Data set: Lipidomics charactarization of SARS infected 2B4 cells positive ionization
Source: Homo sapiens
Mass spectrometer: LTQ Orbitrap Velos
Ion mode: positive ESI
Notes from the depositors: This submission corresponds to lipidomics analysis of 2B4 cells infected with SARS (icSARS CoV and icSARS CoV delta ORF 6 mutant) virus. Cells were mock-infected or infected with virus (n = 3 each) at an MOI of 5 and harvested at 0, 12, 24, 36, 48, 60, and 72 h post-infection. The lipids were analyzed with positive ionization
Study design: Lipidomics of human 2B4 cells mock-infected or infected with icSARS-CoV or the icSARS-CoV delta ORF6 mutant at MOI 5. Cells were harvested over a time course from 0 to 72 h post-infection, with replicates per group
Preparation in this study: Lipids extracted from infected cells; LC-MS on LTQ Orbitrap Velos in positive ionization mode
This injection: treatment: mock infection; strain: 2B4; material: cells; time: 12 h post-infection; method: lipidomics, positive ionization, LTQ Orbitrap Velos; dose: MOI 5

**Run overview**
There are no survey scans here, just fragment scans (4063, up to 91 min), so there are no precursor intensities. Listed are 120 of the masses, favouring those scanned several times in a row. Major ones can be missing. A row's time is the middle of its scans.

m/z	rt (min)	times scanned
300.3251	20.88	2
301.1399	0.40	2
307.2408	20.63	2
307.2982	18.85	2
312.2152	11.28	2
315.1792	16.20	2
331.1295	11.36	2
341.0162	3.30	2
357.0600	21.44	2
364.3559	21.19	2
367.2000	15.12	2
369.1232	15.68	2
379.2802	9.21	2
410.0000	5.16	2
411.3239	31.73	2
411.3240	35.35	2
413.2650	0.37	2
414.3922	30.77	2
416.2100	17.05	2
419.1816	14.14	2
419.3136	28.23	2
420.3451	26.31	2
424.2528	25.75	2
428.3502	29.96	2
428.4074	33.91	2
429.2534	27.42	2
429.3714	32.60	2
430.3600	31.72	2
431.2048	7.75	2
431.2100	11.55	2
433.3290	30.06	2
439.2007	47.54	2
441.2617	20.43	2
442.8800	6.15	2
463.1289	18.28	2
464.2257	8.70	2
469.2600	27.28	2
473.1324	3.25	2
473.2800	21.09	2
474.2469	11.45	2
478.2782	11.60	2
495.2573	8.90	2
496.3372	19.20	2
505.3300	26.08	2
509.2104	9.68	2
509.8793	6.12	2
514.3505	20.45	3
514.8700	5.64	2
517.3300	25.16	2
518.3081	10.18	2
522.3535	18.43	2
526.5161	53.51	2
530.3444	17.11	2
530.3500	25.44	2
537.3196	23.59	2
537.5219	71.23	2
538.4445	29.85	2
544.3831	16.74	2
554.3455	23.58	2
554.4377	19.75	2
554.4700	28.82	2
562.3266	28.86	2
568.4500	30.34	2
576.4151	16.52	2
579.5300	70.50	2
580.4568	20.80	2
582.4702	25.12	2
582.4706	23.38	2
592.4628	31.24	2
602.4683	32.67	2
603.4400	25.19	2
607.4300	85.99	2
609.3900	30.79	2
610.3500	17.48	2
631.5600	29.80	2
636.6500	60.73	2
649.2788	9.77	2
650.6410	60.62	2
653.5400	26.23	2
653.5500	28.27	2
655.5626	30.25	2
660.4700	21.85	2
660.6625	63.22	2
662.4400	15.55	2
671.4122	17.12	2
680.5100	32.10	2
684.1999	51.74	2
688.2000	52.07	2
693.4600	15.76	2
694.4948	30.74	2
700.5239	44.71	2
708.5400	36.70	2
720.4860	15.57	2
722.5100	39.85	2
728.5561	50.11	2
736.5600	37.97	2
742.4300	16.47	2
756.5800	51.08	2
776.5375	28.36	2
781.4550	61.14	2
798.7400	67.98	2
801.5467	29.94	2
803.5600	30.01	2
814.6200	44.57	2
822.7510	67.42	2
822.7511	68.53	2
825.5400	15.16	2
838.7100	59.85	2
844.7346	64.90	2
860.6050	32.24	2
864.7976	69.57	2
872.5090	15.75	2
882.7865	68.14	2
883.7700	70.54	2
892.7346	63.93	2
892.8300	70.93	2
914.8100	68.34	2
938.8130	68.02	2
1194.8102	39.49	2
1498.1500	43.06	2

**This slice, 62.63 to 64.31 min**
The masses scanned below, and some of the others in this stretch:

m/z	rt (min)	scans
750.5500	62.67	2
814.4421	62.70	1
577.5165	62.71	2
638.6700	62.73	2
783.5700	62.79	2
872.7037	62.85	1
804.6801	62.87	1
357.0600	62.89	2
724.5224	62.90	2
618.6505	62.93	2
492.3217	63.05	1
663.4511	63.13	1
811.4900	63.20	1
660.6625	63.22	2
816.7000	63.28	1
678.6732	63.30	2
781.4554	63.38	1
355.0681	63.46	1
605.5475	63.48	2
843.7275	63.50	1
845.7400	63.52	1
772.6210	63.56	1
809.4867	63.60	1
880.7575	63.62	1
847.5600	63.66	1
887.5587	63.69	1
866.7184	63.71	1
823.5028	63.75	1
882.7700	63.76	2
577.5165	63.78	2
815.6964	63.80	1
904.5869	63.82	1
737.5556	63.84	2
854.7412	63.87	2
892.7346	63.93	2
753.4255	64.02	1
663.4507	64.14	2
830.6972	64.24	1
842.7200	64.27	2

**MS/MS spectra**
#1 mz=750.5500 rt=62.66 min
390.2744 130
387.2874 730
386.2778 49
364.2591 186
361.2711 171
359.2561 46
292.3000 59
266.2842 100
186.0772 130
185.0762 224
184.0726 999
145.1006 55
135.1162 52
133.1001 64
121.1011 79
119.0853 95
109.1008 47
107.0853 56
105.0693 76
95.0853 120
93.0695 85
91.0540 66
Low-mass fragments fit 145.1006 C11H13+, 135.1162 C10H15+, 133.1001 C10H13+, 121.1011 C9H13+, 119.0853 C9H11+, 107.0853 C8H11+, 105.0693 C8H9+, 95.0853 C7H11+, 93.0695 C7H9+, 91.0540 C7H7+. No formula scored well. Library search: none.

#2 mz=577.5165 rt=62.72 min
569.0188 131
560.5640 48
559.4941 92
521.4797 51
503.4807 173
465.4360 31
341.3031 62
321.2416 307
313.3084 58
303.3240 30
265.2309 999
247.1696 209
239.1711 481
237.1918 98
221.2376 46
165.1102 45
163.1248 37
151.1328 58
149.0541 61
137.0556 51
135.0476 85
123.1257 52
Tentative composition C37H69O4+.

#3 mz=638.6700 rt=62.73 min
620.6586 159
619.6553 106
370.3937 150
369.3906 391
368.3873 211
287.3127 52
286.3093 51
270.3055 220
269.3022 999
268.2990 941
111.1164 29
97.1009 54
Reads as inorganic or metal-containing ion. A better scan would help confirm this. Confidence 0.78.

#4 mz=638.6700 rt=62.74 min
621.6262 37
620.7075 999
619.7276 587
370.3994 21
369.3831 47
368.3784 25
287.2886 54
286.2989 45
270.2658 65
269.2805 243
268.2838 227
Tentative composition C42H86NO2+. The selected precursor is its M+2 isotope peak.

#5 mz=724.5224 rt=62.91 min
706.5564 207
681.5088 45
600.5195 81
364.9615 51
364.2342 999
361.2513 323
Tentative composition C41H75NO7P+. A better scan would help confirm this.

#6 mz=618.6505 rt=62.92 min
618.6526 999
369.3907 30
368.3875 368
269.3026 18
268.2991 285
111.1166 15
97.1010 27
Likely formula C42H83NO ([M+H]+, ion C42H84NO+). Confidence 0.72.
Peak assignments:
- m/z 97.1010 C7H13+
- m/z 111.1166 C8H15+
- m/z 268.2991 C18H38N+
- m/z 368.3875 C24H50NO+
- m/z 618.6526 C42H84NO+ (precursor)
Structure candidates for C42H83NO [M+H]+, most likely first:
- N-[(Z)-octadec-9-enyl]tetracosanamide, CCCCCCCCC=CCCCCCCCCNC(=O)CCCCCCCCCCCCCCCCCCCCCCC, p=0.50
- something else, p=0.50

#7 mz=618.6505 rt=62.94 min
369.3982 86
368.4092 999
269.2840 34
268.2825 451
Ion formula C42H84NO+; adduct and structure open. A better scan would help confirm this.

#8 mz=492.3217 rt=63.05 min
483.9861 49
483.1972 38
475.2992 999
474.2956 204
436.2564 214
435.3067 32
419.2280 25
Tentative composition C28H47NO4P+. Another ion of the same compound would help confirm this.

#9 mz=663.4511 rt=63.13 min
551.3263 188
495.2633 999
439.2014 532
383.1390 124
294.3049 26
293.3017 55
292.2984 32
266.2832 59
Likely Tris(2,4-di-tert-butylphenyl)phosphate, CC(C)(C)c1ccc(OP(=O)(Oc2ccc(C(C)(C)C)cc2C(C)(C)C)Oc2ccc(C(C)(C)C)cc2C(C)(C)C)c(C(C)(C)C)c1 or a close isomer (C42H63O4P, [M+H]+). Confidence 0.82. Class: Organic phosphoric acids and derivatives.
Peak assignments:
- m/z 383.1390 C22H24O4P+
- m/z 439.2014 C26H32O4P+
- m/z 495.2633 C30H40O4P+ (C12H24 lost)
- m/z 551.3263 C34H48O4P+ (C8H16 lost)
Structure candidates for C42H63O4P [M+H]+, most likely first:
- Tris(2,4-di-tert-butylphenyl)phosphate, CC(C)(C)c1ccc(OP(=O)(Oc2ccc(C(C)(C)C)cc2C(C)(C)C)Oc2ccc(C(C)(C)C)cc2C(C)(C)C)c(C(C)(C)C)c1, p=0.43
- tris(3,5-ditert-butylphenyl) phosphate, CC(C)(C)c1cc(OP(=O)(Oc2cc(C(C)(C)C)cc(C(C)(C)C)c2)Oc2cc(C(C)(C)C)cc(C(C)(C)C)c2)cc(C(C)(C)C)c1, p=0.03
- something else, p=0.54

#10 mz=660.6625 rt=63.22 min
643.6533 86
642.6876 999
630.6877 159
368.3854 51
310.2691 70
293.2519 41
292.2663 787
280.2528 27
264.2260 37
Ion formula C44H86NO2+; adduct and structure open. A better scan would help confirm this. Much of the strong signal is not assigned to this ion.

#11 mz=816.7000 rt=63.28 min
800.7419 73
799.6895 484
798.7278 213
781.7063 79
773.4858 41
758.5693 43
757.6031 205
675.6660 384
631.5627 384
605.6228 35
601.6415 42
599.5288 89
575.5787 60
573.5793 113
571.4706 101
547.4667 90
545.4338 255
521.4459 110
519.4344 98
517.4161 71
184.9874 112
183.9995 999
Tentative composition C51H94NO6+. A better scan would help confirm this. Confidence 0.67.
Peak assignments:
- m/z 183.9995 C7H4O6+•
- m/z 571.4706 C37H63O4+
- m/z 631.5627 C41H75O4+ (C10H19NO2 lost)
- m/z 675.6660 C48H85N+•

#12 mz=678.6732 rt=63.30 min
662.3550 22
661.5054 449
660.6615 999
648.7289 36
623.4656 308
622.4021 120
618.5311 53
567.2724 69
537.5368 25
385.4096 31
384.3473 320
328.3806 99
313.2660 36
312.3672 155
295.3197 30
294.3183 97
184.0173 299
Likely formula C44H87NO3 ([M+H]+, ion C44H88NO3+).

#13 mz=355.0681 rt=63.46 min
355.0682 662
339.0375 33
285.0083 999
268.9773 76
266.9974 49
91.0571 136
Reads as siloxane background ion. Confidence 0.95.

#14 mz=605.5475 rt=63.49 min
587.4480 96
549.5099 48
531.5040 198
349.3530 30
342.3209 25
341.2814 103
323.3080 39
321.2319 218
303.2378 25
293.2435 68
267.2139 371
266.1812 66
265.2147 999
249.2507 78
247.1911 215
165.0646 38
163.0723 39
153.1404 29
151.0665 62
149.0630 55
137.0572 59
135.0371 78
Ion formula C39H73O4+; adduct and structure open. A better scan would help confirm this.

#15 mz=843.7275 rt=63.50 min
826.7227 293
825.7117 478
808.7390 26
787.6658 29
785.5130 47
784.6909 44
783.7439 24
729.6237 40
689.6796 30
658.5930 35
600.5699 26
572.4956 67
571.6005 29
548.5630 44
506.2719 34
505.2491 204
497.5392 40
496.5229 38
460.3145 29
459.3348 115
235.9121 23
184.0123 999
A weak lead: SM 44:1;O2, C49H99N2O6P, [M+H]+. A better scan would help confirm this. Confidence 0.67.
Peak assignments:
- m/z 497.5392 C32H69N2O+
- m/z 784.6909 C47H95NO5P+ (C2H5NO lost)

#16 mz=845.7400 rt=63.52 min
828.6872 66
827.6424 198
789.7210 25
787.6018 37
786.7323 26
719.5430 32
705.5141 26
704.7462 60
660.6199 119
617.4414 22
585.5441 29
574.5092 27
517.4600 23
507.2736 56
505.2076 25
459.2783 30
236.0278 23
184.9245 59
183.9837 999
Tentative composition C49H102N2O6P+. A better scan would help confirm this. Much of the strong signal is not assigned to this ion.

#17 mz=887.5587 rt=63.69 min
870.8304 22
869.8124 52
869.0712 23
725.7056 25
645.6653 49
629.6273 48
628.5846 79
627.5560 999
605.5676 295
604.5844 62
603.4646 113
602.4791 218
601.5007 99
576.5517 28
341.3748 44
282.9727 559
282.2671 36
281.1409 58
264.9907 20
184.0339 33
Likely formula C45H85O13P ([M+Na]+, ion C45H85NaO13P+). Confidence 0.93. Class: Glycerophospholipids. A better scan would help confirm this.
Peak assignments:
- m/z 601.5007 C35H69O7+

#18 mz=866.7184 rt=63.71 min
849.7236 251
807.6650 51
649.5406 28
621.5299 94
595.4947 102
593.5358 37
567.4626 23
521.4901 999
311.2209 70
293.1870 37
Tentative composition C55H96NO6+.
Peak assignments:
- m/z 311.2209 C18H31O4+
- m/z 521.4901 C34H65O3+
- m/z 595.4947 C39H65NO3+•

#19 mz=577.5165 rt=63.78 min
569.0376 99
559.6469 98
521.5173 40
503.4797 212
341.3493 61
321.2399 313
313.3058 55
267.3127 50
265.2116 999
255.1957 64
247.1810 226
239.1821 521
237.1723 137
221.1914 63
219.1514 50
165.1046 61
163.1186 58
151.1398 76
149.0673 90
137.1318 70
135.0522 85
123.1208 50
Tentative composition C37H69O4+.

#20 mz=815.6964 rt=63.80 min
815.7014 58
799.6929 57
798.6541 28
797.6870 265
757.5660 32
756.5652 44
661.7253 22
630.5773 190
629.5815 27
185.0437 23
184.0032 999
Tentative composition C47H96N2O6P+.

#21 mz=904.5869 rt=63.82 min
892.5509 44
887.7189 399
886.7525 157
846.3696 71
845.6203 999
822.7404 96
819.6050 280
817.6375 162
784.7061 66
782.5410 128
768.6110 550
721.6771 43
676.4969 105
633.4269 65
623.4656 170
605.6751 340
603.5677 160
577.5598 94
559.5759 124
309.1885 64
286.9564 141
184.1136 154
Tentative composition C47H87NO13P+.

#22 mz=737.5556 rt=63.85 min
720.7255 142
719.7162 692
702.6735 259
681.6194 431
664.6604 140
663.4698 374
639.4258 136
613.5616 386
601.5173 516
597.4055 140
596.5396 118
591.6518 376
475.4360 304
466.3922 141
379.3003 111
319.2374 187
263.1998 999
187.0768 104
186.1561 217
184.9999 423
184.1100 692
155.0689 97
Tentative composition C42H78N2O6P+. A better scan would help confirm this.

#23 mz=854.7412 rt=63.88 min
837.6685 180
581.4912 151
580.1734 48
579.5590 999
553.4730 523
Ion formula C51H100NO8+; adduct and structure open. A better scan would help confirm this.

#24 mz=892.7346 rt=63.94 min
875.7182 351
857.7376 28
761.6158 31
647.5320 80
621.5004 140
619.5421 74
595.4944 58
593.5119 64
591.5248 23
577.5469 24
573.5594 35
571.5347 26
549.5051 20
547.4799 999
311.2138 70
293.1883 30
Ion formula C57H98NO6+; adduct and structure open. Confidence 0.98. Class: Glycerolipids. A better scan would help confirm this.
Peak assignments:
- m/z 593.5119 C37H69O5+
- m/z 619.5421 C43H71O2+

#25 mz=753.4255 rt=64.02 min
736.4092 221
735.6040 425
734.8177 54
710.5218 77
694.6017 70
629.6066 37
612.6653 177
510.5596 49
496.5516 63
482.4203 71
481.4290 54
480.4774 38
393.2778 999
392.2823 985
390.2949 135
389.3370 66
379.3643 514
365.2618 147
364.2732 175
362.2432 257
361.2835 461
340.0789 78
Candidate ion formulas, none certain: C40H62N2NaO10+, score 0.12. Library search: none.

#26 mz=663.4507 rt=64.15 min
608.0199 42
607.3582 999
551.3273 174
Tentative composition C42H64O4P+. Much of the strong signal is not assigned to this ion.

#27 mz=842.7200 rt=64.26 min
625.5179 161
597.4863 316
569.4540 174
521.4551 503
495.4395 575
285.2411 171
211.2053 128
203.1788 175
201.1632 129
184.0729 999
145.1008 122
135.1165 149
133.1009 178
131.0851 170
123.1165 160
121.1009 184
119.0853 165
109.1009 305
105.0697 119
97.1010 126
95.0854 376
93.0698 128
[M+NH4]+ of TG 50:5, C53H92O6 (rule-based lipid annotation). Sum composition; the individual chains are not resolved.
Peak assignments:
- m/z 93.0698 C7H9+
- m/z 95.0854 C7H11+
- m/z 97.1010 C7H13+
- m/z 105.0697 C8H9+
- m/z 109.1009 C8H13+
- m/z 119.0853 C9H11+
- m/z 121.1009 C9H13+
- m/z 123.1165 C9H15+
- m/z 131.0851 C10H11+
- m/z 133.1009 C10H13+
- m/z 135.1165 C10H15+
- m/z 145.1008 C11H13+
- m/z 201.1632 C15H21+
- m/z 203.1788 C15H23+
- m/z 211.2053 C14H27O+
- m/z 285.2411 C17H33O3+
- m/z 495.4395 C31H59O4+
- m/z 521.4551 C33H61O4+
- m/z 569.4540 C37H61O4+
- m/z 597.4863 C39H65O4+
- m/z 625.5179 C41H69O4+

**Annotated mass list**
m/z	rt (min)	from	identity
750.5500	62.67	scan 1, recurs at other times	unlabelled (perhaps background, or a peak's tail)
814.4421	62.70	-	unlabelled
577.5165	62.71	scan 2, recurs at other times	tentatively C37H69O4+ (perhaps background, or a peak's tail)
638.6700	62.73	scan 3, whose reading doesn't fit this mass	unlabelled
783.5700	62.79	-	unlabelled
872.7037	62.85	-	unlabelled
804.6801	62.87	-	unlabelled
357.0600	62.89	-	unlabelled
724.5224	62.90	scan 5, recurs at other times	tentatively C41H75NO7P+ (perhaps background, or a peak's tail)
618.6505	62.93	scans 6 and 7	probably C42H83NO [M+H]+
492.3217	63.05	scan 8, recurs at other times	tentatively C28H47NO4P+ (perhaps background, or a peak's tail)
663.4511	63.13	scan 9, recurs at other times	likely Tris(2,4-di-tert-butylphenyl)phosphate or an isomer, C42H63O4P [M+H]+, usually a lab contaminant (perhaps background, or a peak's tail)
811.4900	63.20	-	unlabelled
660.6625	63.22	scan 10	probably C44H86NO2+ (the spectrum may be mixed)
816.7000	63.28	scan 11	tentatively C51H94NO6+
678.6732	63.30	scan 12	probably C44H87NO3 [M+H]+
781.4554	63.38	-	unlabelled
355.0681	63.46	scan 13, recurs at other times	probably a siloxane background ion (perhaps background, or a peak's tail)
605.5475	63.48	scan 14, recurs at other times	probably C39H73O4+ (perhaps background, or a peak's tail)
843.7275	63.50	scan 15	tentatively SM 44:1;O2, C49H99N2O6P [M+H]+
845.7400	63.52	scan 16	tentatively C49H102N2O6P+ (the spectrum may be mixed)
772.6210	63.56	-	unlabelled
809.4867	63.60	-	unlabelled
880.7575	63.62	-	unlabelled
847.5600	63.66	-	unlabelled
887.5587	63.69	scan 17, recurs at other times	probably C45H85O13P [M+Na]+ (perhaps background, or a peak's tail)
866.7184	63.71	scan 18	tentatively C55H96NO6+
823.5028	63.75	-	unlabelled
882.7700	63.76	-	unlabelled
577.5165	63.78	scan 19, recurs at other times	tentatively C37H69O4+ (perhaps background, or a peak's tail)
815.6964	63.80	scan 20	tentatively C47H96N2O6P+
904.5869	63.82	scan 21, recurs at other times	tentatively C47H87NO13P+ (perhaps background, or a peak's tail)
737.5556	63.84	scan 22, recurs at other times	tentatively C42H78N2O6P+ (perhaps background, or a peak's tail)
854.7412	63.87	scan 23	probably C51H100NO8+
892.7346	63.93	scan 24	probably C57H98NO6+
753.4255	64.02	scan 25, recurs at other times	unlabelled (perhaps background, or a peak's tail)
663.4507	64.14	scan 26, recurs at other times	tentatively C42H64O4P+ (the spectrum may be mixed) (perhaps background, or a peak's tail)
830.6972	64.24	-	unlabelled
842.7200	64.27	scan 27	TG 50:5, C53H92O6 [M+NH4]+